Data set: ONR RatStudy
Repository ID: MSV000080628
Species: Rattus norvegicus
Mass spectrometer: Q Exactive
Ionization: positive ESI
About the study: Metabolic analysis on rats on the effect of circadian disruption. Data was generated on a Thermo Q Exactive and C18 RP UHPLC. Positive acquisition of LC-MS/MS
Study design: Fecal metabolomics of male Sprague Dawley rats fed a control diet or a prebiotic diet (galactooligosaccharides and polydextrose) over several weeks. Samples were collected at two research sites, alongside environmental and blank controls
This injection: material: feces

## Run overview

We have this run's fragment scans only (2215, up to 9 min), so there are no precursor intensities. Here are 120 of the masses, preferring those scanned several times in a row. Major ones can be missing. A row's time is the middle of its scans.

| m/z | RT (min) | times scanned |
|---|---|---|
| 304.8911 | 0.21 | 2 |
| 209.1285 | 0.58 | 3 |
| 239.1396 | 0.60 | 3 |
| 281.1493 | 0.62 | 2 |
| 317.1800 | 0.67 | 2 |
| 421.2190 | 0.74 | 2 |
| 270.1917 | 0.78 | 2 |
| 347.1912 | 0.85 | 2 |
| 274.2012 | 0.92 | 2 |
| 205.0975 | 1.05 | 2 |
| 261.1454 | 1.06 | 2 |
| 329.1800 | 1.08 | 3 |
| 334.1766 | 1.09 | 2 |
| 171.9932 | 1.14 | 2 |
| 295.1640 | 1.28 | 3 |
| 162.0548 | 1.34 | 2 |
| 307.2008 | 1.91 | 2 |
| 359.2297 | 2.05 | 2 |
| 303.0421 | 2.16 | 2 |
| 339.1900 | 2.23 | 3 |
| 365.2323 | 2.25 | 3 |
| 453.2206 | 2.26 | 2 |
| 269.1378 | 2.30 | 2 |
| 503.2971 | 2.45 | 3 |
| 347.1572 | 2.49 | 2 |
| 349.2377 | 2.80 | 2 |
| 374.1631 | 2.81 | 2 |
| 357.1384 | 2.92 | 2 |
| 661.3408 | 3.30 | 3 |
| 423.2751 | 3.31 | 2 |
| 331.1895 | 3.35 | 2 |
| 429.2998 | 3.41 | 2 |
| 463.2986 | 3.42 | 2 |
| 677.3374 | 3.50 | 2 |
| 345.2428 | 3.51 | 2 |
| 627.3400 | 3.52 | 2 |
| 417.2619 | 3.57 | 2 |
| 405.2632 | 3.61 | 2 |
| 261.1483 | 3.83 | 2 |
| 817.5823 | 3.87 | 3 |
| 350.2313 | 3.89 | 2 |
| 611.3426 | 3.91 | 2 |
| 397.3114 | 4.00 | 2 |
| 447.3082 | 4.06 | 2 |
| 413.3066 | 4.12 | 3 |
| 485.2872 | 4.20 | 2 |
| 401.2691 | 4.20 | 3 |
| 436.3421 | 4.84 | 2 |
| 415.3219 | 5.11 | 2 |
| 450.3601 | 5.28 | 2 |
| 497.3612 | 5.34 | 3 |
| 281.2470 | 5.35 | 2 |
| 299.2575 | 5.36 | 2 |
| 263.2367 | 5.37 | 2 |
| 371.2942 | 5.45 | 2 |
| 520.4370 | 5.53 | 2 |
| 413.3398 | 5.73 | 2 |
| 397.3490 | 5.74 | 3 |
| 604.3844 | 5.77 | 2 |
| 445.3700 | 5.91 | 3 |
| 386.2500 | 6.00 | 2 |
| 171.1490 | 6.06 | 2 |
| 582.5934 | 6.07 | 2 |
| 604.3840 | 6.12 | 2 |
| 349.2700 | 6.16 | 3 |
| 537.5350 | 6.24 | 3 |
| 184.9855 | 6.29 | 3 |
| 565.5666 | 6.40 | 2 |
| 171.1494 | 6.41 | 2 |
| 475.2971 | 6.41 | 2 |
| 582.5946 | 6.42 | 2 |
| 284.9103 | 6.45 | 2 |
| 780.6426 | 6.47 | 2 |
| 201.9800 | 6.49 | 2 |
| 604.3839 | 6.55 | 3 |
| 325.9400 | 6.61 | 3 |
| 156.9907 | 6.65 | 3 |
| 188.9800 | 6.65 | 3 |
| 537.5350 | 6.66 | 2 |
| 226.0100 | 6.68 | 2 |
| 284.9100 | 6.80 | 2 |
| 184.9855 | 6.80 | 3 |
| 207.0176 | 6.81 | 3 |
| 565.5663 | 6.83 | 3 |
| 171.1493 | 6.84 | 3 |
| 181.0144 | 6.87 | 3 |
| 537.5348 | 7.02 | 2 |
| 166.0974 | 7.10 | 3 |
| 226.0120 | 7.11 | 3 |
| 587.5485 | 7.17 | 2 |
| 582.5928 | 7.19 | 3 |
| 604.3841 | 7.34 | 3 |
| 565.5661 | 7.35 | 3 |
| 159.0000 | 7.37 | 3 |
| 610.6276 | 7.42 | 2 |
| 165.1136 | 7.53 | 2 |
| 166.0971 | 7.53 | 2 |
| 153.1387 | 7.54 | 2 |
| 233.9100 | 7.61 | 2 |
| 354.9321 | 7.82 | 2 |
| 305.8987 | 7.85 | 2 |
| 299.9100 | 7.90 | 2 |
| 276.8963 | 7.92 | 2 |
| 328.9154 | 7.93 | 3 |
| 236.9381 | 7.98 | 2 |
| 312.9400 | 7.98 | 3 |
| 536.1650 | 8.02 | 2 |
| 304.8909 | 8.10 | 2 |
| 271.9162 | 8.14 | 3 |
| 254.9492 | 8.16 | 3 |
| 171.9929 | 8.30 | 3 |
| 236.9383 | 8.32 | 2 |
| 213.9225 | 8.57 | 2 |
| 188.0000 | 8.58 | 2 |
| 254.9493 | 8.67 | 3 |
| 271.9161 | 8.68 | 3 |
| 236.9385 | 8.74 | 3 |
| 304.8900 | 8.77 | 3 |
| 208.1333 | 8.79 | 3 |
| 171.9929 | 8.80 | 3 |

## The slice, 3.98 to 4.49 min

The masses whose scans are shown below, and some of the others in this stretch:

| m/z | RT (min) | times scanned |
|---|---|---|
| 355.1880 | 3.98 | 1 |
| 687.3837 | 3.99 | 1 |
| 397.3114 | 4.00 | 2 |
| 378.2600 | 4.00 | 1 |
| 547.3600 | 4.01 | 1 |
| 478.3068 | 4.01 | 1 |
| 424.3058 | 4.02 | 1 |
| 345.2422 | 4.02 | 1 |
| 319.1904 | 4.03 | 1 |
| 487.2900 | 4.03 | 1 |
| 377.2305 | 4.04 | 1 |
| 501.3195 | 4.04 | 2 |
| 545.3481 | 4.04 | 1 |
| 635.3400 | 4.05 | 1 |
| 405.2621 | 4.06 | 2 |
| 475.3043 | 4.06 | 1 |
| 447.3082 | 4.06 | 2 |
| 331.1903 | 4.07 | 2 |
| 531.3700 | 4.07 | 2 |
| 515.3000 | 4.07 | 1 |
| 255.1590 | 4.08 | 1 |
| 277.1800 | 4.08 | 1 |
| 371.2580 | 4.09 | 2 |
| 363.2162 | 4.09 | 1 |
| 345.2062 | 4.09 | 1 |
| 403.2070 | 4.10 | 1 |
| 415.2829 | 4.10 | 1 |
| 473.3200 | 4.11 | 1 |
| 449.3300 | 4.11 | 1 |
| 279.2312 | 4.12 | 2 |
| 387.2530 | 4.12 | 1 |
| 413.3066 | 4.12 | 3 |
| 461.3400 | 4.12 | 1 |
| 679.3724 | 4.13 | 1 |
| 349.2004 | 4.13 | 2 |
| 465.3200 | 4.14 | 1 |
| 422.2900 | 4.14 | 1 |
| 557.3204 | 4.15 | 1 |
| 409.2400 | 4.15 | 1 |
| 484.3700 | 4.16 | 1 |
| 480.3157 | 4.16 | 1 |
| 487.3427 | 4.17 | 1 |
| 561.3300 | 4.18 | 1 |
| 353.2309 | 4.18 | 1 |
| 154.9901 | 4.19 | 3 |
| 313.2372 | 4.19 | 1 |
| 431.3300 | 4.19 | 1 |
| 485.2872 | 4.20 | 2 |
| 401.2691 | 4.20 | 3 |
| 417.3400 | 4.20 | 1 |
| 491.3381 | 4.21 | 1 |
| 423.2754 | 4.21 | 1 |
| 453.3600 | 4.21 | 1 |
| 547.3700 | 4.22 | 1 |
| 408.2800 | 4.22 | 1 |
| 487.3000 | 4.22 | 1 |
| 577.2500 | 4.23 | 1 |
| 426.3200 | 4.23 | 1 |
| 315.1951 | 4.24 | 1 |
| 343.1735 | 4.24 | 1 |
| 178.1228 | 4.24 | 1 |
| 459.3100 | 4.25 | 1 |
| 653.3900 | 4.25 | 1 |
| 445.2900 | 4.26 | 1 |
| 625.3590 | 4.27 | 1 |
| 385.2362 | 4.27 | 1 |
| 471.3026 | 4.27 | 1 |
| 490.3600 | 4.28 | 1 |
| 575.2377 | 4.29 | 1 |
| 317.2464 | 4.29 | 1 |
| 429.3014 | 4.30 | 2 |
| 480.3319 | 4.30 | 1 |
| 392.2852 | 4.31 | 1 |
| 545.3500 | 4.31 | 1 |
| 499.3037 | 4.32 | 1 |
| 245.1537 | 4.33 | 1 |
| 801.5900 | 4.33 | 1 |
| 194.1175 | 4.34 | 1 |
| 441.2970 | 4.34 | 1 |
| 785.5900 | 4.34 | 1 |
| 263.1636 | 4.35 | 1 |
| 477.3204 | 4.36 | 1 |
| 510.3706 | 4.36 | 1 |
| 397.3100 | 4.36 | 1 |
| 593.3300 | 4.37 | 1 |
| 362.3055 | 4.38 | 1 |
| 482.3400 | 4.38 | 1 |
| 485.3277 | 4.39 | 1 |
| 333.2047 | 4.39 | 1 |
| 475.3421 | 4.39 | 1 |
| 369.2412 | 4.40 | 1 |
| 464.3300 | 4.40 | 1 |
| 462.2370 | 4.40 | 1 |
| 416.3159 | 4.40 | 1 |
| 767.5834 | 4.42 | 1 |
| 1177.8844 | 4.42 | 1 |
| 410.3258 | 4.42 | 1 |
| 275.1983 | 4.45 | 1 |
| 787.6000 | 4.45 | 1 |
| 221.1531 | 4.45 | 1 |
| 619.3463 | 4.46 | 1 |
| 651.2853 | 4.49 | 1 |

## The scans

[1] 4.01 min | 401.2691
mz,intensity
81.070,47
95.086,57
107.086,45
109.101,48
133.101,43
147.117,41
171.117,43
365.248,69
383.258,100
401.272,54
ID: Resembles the [M+H]+ spectrum of 9-acetyl-17-hydroxy-10,14-dimethyl-20-oxahexacyclo[11.9.0.0<2,10>.0<4,9>.0<14, 19>.0<19,21>]docosane (CC(=O)C12CCCCC1CC1C3CC4OC45CC(O)CCC5(C)C3CCC12C, m/z 387.2894); the precursor differs by +O -H2. Ion C25H37O4+, neutral C25H36O4. The link is tentative.
Peaks: 81.070 C6H9+; 95.086 C7H11+; 107.086 C8H11+; 109.101 C8H13+; 133.101 C10H13+; 147.117 C11H15+; 171.117 C13H15+; 365.248 C25H33O2+; 383.258 C25H35O3+; 401.272 precursor

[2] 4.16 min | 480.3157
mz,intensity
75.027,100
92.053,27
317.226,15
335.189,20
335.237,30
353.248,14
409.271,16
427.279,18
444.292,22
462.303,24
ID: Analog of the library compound (CSCCNC1CCC2(C)C(C1)CC(O)C1C2CC(O)C2(C)C(C(C)CCC(=O)O)CCC12); mass difference -2.0157, -H2. Ion C27H46NO4S+, neutral C27H45NO4S. The formula is firmer than the structure.
Peaks: 75.027 C3H7S+; 92.053 C3H10NS+; 317.226 C24H29+; 335.237 C24H31O+; 353.248 C24H33O2+; 444.292 C27H42NO2S+; 462.303 C27H44NO3S+

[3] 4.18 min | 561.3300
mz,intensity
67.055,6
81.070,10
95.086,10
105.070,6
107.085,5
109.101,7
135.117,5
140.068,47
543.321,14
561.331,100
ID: Losses from the precursor: H2O to 543.321. Low-mass fragments fit 135.117 C10H15+, 109.101 C8H13+, 107.085 C8H11+, 105.070 C8H9+, 95.086 C7H11+, 81.070 C6H9+, 67.055 C5H7+. Formula candidates: C32H46N2NaO5+ 0.22.

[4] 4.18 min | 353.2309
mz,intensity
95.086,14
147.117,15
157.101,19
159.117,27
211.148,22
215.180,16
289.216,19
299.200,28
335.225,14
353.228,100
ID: Losses from the precursor: 3 H2O to 299.200, CH2O2 + H2O to 289.216. Low-mass fragments fit 159.117 C12H15+, 157.101 C12H13+, 147.117 C11H15+, 95.086 C7H11+.

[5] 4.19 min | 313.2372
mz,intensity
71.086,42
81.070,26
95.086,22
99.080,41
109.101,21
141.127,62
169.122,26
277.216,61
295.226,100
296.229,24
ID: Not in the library, but it fragments like FA 18:2;O offset by +15.9949 = +O. So [M+H]+ of C18H32O4. Most simply an extra oxygen (hydroxylated or oxidized form), position undetermined. The formula is firmer than the structure.
Peaks: 71.086 C5H11+; 81.070 C6H9+; 95.086 C7H11+; 99.080 C6H11O+; 109.101 C8H13+; 169.122 C10H17O2+; 277.216 C18H29O2+; 295.226 C18H31O3+

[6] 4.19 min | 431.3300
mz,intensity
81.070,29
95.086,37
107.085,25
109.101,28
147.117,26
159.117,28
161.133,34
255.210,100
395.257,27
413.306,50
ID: Low-mass fragments fit 161.133 C12H17+, 159.117 C12H15+, 147.117 C11H15+, 109.101 C8H13+, 107.085 C8H11+, 95.086 C7H11+, 81.070 C6H9+.

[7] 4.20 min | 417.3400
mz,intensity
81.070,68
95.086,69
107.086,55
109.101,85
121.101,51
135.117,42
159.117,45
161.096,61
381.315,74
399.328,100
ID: Losses from the precursor: H2O to 399.328. Low-mass fragments fit 159.117 C12H15+, 135.117 C10H15+, 109.101 C8H13+, 107.086 C8H11+, 95.086 C7H11+, 81.070 C6H9+.

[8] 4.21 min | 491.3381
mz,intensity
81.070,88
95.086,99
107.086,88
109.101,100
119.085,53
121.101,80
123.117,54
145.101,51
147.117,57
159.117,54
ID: Best ion formula, uncertain: C29H47O6+. Another ion of the same compound would help confirm this. Estimated probability 0.75.
Peaks: 81.070 C6H9+; 95.086 C7H11+; 107.086 C8H11+; 109.101 C8H13+; 119.085 C9H11+; 123.117 C9H15+; 145.101 C11H13+; 147.117 C11H15+; 159.117 C12H15+

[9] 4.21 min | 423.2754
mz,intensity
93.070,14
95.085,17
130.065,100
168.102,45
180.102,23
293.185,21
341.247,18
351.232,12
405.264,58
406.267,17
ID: The ion is C24H39O6+. This scan alone may not settle the call. Some main peaks are unassigned, so the spectrum may be mixed.

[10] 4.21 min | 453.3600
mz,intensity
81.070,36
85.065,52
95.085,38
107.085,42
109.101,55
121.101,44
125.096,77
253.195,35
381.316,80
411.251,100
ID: The ion is C27H49O5+. Estimated probability 0.98. Class: Steroids and steroid derivatives.
Peaks: 81.070 C6H9+; 85.065 C5H9O+; 95.085 C7H11+; 107.085 C8H11+; 109.101 C8H13+; 125.096 C8H13O+; 381.316 C27H41O+

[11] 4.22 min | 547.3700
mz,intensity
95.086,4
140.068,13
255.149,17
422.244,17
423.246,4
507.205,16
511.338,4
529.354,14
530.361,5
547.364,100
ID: Low-mass fragments fit 95.086 C7H11+.

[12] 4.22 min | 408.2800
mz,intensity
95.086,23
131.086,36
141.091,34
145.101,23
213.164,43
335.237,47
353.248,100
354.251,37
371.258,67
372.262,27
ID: Likely formula C24H38O5 ([M+H]+, ion C24H39O5+). What was isolated is the M+1 isotope of that ion. Estimated probability 0.79.

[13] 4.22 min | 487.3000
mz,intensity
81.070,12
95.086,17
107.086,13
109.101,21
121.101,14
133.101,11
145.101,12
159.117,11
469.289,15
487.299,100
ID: Losses from the precursor: H2O to 469.289. Formula candidates: C24H43N2O8+ 0.57; C28H43N2O3S+ 0.11; C26H48O4PS+ 0.10. If right, neutral C24H42N2O8, [M+H]+. Assuming C24H43N2O8+: fragment formulas: 469.289 C24H41N2O7+, 159.117 C12H15+, 145.101 C11H13+, 133.101 C10H13+, 109.101 C8H13+, 107.086 C8H11+, 95.086 C7H11+, 81.070 C6H9+.

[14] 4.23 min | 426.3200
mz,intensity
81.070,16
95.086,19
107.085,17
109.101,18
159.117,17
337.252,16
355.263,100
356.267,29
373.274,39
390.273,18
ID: C24H40O5, [M+NH4]+: cholic acid or an isomer (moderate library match). CC(CCC(=O)O)C1CCC2C3C(O)CC4CC(O)CCC4(C)C3CC(O)C12C. Compound class: Lipids and lipid-like molecules / Steroids and steroid derivatives.
Peaks: 81.070 C6H9+; 95.086 C7H11+; 107.085 C8H11+; 109.101 C8H13+; 159.117 C12H15+; 337.252 C24H33O+; 355.263 C24H35O2+; 373.274 C24H37O3+

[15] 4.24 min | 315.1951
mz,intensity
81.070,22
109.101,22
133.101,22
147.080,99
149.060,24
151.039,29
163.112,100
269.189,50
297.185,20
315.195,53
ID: The ion is C20H27O3+. Estimated probability 1.00.
Peaks: 81.070 C6H9+; 109.101 C8H13+; 133.101 C10H13+; 147.080 C10H11O+; 149.060 C9H9O2+; 151.039 C8H7O3+; 163.112 C11H15O+; 269.189 C19H25O+; 297.185 C20H25O2+; 315.195 precursor

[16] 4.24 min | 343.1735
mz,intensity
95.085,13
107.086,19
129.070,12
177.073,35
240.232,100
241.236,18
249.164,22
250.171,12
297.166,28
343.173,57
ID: Best ion formula, uncertain: C21H27O2S+. Estimated probability 0.58.
Peaks: 95.085 C7H11+; 107.086 C8H11+; 129.070 C10H9+; 177.073 C11H13S+; 249.164 C19H21+; 250.171 C19H22+•; 297.166 C20H25S+; 343.173 precursor

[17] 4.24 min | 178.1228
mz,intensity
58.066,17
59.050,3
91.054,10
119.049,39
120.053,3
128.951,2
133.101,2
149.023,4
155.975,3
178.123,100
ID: The ion is C11H16NO+. Estimated probability 1.00.
Ranked candidates for C11H16NO [M]+: (3-formylphenyl)methyl-trimethylazanium, C[N+](C)(C)Cc1cccc(C=O)c1 (0.30); (2-formylphenyl)methyl-trimethylazanium, C[N+](C)(C)Cc1ccccc1C=O (0.27); trimethyl(phenacyl)azanium, C[N+](C)(C)CC(=O)c1ccccc1 (0.16); (4-formylphenyl)methyl-trimethylazanium, C[N+](C)(C)Cc1ccc(C=O)cc1 (0.04); none of these (0.23)
Peaks: 58.066 C3H8N+; 59.050 C3H7O+; 91.054 C7H7+; 119.049 C8H7O+; 133.101 C10H13+; 178.123 precursor

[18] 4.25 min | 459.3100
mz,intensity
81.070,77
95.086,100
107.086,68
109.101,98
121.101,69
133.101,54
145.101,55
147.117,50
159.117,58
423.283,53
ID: Best ion formula, uncertain: C28H43O5+. This scan alone may not settle the call. Estimated probability 0.89.
Peaks: 81.070 C6H9+; 95.086 C7H11+; 107.086 C8H11+; 109.101 C8H13+; 133.101 C10H13+; 145.101 C11H13+; 147.117 C11H15+; 159.117 C12H15+

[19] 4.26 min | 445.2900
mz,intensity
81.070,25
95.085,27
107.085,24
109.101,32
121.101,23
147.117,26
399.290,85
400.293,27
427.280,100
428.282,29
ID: Losses from the precursor: H2O to 427.280. Low-mass fragments fit 147.117 C11H15+, 109.101 C8H13+, 107.085 C8H11+, 95.085 C7H11+, 81.070 C6H9+. Formula candidates: C25H42NaO5+ 0.35.

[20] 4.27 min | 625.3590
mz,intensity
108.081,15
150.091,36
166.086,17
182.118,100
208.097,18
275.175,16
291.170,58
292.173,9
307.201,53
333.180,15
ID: Best ion formula, uncertain: C34H49N4O7+. Estimated probability 0.69.
Peaks: 108.081 C7H10N+; 150.091 C9H12NO+; 166.086 C9H12NO2+; 182.118 C10H16NO2+; 208.097 C11H14NO3+; 275.175 C16H23N2O2+; 291.170 C16H23N2O3+; 307.201 C17H27N2O3+; 333.180 C18H25N2O4+

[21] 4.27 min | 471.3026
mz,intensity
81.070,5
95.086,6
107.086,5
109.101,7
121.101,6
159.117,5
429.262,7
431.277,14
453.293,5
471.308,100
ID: Losses from the precursor: H2O to 453.293. Low-mass fragments fit 159.117 C12H15+, 109.101 C8H13+, 107.086 C8H11+, 95.086 C7H11+, 81.070 C6H9+.

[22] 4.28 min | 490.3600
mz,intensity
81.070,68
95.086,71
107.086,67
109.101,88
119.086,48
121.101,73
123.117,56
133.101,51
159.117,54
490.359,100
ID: Best ion formula, uncertain: C30H49O5+. What was isolated is the M+1 isotope of that ion. Estimated probability 0.84.

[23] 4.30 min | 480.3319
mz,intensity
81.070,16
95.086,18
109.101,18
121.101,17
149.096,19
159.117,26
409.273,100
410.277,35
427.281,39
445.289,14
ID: Likely formula C27H42O6 ([M+NH4]+, ion C27H46NO6+). This scan alone may not settle the call. Estimated probability 0.84.
Peaks: 81.070 C6H9+; 95.086 C7H11+; 109.101 C8H13+; 149.096 C10H13O+; 159.117 C12H15+; 409.273 C27H37O3+

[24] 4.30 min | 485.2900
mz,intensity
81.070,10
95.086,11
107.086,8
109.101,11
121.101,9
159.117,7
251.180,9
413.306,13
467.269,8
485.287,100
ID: Formula only (level 4): C27H42O6, [M+Na]+.
Peaks: 81.070 C6H9+; 95.086 C7H11+; 107.086 C8H11+; 109.101 C8H13+; 159.117 C12H15+; 251.180 C19H23+; 485.287 precursor

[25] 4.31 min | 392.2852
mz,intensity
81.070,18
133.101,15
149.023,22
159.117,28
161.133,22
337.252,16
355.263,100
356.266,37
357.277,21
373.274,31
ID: Low-mass fragments fit 161.133 C12H17+, 159.117 C12H15+, 133.101 C10H13+, 81.070 C6H9+.

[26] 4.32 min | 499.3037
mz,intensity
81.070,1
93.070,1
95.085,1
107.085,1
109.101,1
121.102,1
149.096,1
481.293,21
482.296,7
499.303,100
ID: Likely formula C28H44O6 ([M+Na]+, ion C28H44NaO6+). Estimated probability 0.96.
Peaks: 81.070 C6H9+; 93.070 C7H9+; 95.085 C7H11+; 107.085 C8H11+; 109.101 C8H13+; 149.096 C10H13O+; 481.293 C28H42NaO5+; 499.303 precursor

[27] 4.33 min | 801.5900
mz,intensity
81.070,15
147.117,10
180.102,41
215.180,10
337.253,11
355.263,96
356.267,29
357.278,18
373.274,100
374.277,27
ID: Low-mass fragments fit 147.117 C11H15+, 81.070 C6H9+.

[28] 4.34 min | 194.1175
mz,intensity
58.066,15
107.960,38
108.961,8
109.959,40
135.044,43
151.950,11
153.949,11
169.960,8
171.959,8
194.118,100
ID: Likely formula C11H15NO2 ([M+H]+, ion C11H16NO2+).

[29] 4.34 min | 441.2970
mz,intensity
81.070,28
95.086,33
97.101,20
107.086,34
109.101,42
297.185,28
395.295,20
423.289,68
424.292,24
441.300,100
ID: The ion is C28H41O4+. Estimated probability 0.96.
Peaks: 81.070 C6H9+; 95.086 C7H11+; 97.101 C7H13+; 107.086 C8H11+; 109.101 C8H13+; 297.185 C20H25O2+; 395.295 C27H39O2+; 423.289 C28H39O3+; 441.300 precursor

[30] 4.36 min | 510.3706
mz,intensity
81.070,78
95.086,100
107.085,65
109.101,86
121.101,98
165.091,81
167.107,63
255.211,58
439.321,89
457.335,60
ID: Low-mass fragments fit 109.101 C8H13+, 107.085 C8H11+, 95.086 C7H11+, 81.070 C6H9+.

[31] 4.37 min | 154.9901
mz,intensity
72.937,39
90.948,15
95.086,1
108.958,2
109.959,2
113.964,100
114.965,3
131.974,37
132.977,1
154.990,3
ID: Likely inorganic or metal-containing ion. Estimated probability 0.80.

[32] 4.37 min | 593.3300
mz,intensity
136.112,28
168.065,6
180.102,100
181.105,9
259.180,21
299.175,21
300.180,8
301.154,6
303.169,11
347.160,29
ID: [M+H]+ of C33H44N4O6; best candidate, uncertain: Urobilinogen, CCC1=C(C)C(Cc2[nH]c(Cc3[nH]c(CC4NC(=O)C(C)=C4CC)c(C)c3CCC(=O)O)c(CCC(=O)O)c2C)NC1=O. Estimated probability 0.61. Class: Tetrapyrroles and derivatives.
Ranked candidates for C33H44N4O6 [M+H]+: Urobilinogen, CCC1=C(C)C(Cc2[nH]c(Cc3[nH]c(CC4NC(=O)C(C)=C4CC)c(C)c3CCC(=O)O)c(CCC(=O)O)c2C)NC1=O (0.61); CCC1=C(C)C(Cc2[nH]c(Cc3[nH]c(CC4NC(=O)C(CC)=C4C)c(C)c3CCC(=O)O)c(CCC(=O)O)c2C)NC1=O (0.08); none of these (0.31)
Peaks: 136.112 C9H14N+; 168.065 C8H10NO3+; 180.102 C10H14NO2+; 259.180 C16H23N2O+; 299.175 C18H23N2O2+; 301.154 C17H21N2O3+; 303.169 C17H23N2O3+; 347.160 C18H23N2O5+

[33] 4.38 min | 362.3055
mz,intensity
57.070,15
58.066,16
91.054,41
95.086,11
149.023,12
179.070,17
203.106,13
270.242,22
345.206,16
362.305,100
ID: Best ion formula, uncertain: C23H40NO2+. Estimated probability 0.84.
Peaks: 57.070 C4H9+; 58.066 C3H8N+; 91.054 C7H7+; 95.086 C7H11+; 270.242 C16H32NO2+; 362.305 precursor

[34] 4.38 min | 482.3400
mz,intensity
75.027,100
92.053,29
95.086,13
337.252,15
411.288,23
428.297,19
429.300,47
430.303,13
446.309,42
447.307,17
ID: Low-mass fragments fit 95.086 C7H11+.

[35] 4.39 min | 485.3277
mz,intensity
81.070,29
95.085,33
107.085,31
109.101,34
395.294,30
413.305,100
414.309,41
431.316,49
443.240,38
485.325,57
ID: Best ion formula, uncertain: C30H45O5+. This scan alone may not settle the call. Estimated probability 0.86.
Peaks: 81.070 C6H9+; 95.085 C7H11+; 107.085 C8H11+; 109.101 C8H13+; 395.294 C27H39O2+; 413.305 C27H41O3+; 431.316 C27H43O4+; 485.325 precursor

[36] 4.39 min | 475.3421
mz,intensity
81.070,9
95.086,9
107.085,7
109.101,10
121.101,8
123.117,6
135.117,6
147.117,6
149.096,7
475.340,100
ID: Best ion formula, uncertain: C29H47O5+. Estimated probability 0.76.
Peaks: 81.070 C6H9+; 95.086 C7H11+; 107.085 C8H11+; 109.101 C8H13+; 123.117 C9H15+; 135.117 C10H15+; 147.117 C11H15+; 149.096 C10H13O+; 475.340 precursor

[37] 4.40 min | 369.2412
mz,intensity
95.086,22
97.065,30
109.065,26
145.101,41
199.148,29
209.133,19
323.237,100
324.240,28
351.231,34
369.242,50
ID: The ion is C24H33O3+. Estimated probability 1.00. Class: Steroids and steroid derivatives.
Ranked candidates for C24H34O4 [M+H-H2O]+: 3,12-Dioxochol-4-en-24-oic Acid, CC(CCC(=O)O)C1CCC2C3CCC4=CC(=O)CCC4(C)C3CC(=O)C12C (0.17); none of these (0.83)
Peaks: 95.086 C7H11+; 97.065 C6H9O+; 109.065 C7H9O+; 145.101 C11H13+; 199.148 C15H19+; 209.133 C16H17+; 323.237 C23H31O+; 351.231 C24H31O2+; 369.242 precursor

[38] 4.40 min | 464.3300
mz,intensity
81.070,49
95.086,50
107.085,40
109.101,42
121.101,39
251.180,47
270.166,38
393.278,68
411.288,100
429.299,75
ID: Low-mass fragments fit 109.101 C8H13+, 107.085 C8H11+, 95.086 C7H11+, 81.070 C6H9+.

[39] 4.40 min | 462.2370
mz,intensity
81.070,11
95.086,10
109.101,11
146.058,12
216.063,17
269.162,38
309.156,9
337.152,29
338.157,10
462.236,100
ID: Low-mass fragments fit 109.101 C8H13+, 95.086 C7H11+, 81.070 C6H9+.

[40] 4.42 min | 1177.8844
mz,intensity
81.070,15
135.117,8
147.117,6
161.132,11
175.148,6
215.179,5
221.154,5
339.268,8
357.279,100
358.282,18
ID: Low-mass fragments fit 161.132 C12H17+, 147.117 C11H15+, 135.117 C10H15+, 81.070 C6H9+.

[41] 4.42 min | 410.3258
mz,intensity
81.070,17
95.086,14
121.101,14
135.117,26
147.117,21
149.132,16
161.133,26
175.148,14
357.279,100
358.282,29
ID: Likely Deoxycholic acid, CC(CCC(=O)O)C1CCC2C3CCC4CC(O)CCC4(C)C3CC(O)C12C or a close isomer (C24H40O4, [M+NH4]+). Estimated probability 0.84. Class: Steroids and steroid derivatives.
Ranked candidates for C24H40O4 [M+NH4]+: Deoxycholic acid, CC(CCC(=O)O)C1CCC2C3CCC4CC(O)CCC4(C)C3CC(O)C12C (0.41); Hyodeoxycholic acid, CC(CCC(=O)O)C1CCC2C3CC(O)C4CC(O)CCC4(C)C3CCC12C (0.08); ChenoDeoxyCholic acid, CC(CCC(=O)O)C1CCC2C3C(O)CC4CC(O)CCC4(C)C3CCC12C (0.08); CC(CCC(=O)O)C1CCC2C3CCC4CC(O)CCC4(C)C3C(O)CC12C (0.04); 11beta,12beta-Dihydroxy-5beta-cholan-24-oic Acid, CC(CCC(=O)O)C1CCC2C3CCC4CCCCC4(C)C3C(O)C(O)C12C (0.04); none of these (0.35)
Peaks: 81.070 C6H9+; 95.086 C7H11+; 135.117 C10H15+; 147.117 C11H15+; 149.132 C11H17+; 161.133 C12H17+; 175.148 C13H19+; 357.279 C24H37O2+

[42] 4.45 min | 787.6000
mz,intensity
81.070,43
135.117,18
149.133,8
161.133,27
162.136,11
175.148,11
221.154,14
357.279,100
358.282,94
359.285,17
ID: Best ion formula, uncertain: C48H81O8+. What was isolated is the M+2 isotope of that ion. Estimated probability 0.90.

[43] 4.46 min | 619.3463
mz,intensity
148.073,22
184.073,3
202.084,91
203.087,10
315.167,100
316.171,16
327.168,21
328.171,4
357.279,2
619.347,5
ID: Likely Stercobilinogen, CCC1C(=O)NC(Cc2[nH]c(Cc3[nH]c(CC4NC(=O)C(C)C4CC)c(C)c3CCC(=O)O)c(CCC(=O)O)c2C)C1C (C33H48N4O6, [M+Na]+). Estimated probability 0.77.
Ranked candidates for C33H48N4O6 [M+Na]+: Stercobilinogen, CCC1C(=O)NC(Cc2[nH]c(Cc3[nH]c(CC4NC(=O)C(C)C4CC)c(C)c3CCC(=O)O)c(CCC(=O)O)c2C)C1C (0.77); none of these (0.23)
Peaks: 148.073 C7H11NNaO+; 202.084 C10H13NNaO2+; 619.347 precursor

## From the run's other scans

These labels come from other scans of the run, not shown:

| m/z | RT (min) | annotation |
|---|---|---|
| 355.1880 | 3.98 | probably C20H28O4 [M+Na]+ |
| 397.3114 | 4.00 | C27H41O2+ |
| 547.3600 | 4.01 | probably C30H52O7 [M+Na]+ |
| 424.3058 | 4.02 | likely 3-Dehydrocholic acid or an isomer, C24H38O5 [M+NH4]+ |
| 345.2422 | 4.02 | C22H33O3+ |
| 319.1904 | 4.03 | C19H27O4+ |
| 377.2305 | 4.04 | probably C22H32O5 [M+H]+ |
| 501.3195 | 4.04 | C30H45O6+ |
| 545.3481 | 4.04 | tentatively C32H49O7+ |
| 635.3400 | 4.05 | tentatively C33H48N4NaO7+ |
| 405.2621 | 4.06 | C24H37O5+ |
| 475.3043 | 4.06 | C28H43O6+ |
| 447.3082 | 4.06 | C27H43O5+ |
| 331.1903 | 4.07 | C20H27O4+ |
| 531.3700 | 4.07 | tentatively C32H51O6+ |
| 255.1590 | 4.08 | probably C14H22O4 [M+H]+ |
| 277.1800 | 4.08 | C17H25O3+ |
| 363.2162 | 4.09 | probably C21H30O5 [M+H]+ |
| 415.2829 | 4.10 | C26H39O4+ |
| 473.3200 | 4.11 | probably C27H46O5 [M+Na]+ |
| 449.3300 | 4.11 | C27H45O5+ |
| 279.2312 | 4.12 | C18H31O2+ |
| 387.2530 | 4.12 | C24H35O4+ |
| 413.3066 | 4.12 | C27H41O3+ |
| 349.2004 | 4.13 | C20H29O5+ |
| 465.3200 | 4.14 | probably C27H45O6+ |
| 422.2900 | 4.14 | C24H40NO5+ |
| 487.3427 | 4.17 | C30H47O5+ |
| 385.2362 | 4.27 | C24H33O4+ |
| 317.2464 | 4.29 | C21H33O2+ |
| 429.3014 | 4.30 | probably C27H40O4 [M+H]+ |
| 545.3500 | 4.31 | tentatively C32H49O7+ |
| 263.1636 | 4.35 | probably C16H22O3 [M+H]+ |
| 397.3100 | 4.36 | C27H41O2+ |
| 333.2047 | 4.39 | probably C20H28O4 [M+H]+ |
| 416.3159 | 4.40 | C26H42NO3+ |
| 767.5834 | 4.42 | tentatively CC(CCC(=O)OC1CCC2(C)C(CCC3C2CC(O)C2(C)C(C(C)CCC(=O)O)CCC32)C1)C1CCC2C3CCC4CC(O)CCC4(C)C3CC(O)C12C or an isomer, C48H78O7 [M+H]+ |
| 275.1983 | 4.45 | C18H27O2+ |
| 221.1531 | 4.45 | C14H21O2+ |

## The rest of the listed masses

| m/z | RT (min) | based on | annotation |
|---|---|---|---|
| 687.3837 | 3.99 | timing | probably [2M+Na]+ of the molecule that gives 355.1880 (C20H28O4) |
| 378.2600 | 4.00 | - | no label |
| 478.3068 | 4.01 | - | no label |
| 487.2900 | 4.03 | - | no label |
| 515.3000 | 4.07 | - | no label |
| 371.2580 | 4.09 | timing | probably [M+H-2H2O]+ of the molecule that gives 424.3058 (likely 3-Dehydrocholic acid or an isomer) |
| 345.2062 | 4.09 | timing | probably [M+H-H2O]+ of the molecule that gives 363.2162 (C21H30O5) |
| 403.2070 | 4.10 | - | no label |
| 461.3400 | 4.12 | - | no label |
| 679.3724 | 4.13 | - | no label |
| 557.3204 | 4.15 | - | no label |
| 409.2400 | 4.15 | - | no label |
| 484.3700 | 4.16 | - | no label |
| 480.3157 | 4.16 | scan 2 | C27H46NO4S+ |
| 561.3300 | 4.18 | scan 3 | no label |
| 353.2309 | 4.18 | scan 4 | no label |
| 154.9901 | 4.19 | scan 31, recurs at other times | probably an inorganic or metal-containing ion (perhaps background, or a peak's tail) |
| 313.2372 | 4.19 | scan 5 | probably C18H32O4 [M+H]+ |
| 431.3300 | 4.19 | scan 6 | no label |
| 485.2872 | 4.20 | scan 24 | probably C27H42O6 [M+Na]+ |
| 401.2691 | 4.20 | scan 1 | probably C25H36O4 [M+H]+ |
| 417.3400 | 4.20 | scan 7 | no label |
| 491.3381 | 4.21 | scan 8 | tentatively C29H47O6+ |
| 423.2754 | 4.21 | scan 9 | probably C24H39O6+ (the spectrum may be mixed) |
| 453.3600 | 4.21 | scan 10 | C27H49O5+ |
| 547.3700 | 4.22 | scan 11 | no label |
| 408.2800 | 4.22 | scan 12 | perhaps an isotope peak of C24H39O5+ |
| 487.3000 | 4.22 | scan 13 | no label |
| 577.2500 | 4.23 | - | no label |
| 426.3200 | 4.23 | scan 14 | tentatively cholic acid or an isomer, C24H40O5 [M+NH4]+ |
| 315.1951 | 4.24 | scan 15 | C20H27O3+ |
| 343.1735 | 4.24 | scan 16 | tentatively C21H27O2S+ |
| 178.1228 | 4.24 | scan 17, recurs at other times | C11H16NO+ (perhaps background, or a peak's tail) |
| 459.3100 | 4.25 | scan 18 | tentatively C28H43O5+ |
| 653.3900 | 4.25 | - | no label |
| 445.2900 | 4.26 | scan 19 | no label |
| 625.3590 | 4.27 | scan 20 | tentatively C34H49N4O7+ |
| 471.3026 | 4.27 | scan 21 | no label |
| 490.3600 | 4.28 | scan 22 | perhaps an isotope peak of C30H49O5+ |
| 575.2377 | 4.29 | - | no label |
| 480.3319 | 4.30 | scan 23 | probably C27H42O6 [M+NH4]+ |
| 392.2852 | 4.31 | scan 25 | no label |
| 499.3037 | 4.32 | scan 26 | probably C28H44O6 [M+Na]+ |
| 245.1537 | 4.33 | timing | probably [M+H-H2O]+ of the molecule that gives 263.1636 (C16H22O3) |
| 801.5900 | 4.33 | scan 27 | no label |
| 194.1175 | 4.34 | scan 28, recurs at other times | probably C11H15NO2 [M+H]+ (perhaps background, or a peak's tail) |
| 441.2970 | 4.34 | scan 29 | C28H41O4+ |
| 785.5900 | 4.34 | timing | probably [2M+H]+ of the molecule that gives 410.3258 (likely Deoxycholic acid or an isomer) |
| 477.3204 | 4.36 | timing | probably [M+H]+ of the molecule that gives 499.3037 (C28H44O6) |
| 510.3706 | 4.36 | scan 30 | no label |
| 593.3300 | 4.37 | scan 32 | tentatively Urobilinogen, C33H44N4O6 [M+H]+ |
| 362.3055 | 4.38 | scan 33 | tentatively C23H40NO2+ |
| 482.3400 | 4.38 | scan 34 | no label |
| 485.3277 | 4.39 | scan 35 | tentatively C30H45O5+ |
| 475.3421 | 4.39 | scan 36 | tentatively C29H47O5+ |
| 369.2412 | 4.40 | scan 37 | C24H33O3+ |
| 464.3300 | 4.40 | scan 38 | no label |
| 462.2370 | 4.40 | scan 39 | no label |
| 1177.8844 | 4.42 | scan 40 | no label |
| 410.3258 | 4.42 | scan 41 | likely Deoxycholic acid or an isomer, C24H40O4 [M+NH4]+ |
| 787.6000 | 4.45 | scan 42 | perhaps an isotope peak of C48H81O8+ |
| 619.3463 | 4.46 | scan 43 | likely Stercobilinogen, C33H48N4O6 [M+Na]+ |
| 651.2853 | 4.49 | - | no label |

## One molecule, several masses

- At 3.98 min, 2 masses probably come from one molecule, C20H28O4: 355.1880 [M+Na]+ and 687.3837 [2M+Na]+.
- At 4.02 min, 2 masses probably come from one molecule, likely 3-Dehydrocholic acid or an isomer (C24H38O5): 424.3058 [M+NH4]+ and 371.2580 [M+H-2H2O]+.
- At 4.09 min, 2 masses probably come from one molecule, C21H30O5: 363.2162 [M+H]+ and 345.2062 [M+H-H2O]+.
- At 4.32 min, 2 masses probably come from one molecule, C28H44O6: 499.3037 [M+Na]+ and 477.3204 [M+H]+.
- At 4.35 min, 2 masses probably come from one molecule, C16H22O3: 263.1636 [M+H]+ and 245.1537 [M+H-H2O]+.
- At 4.42 min, 2 masses probably come from one molecule, likely Deoxycholic acid or an isomer (C24H40O4): 410.3258 [M+NH4]+ and 785.5900 [2M+H]+.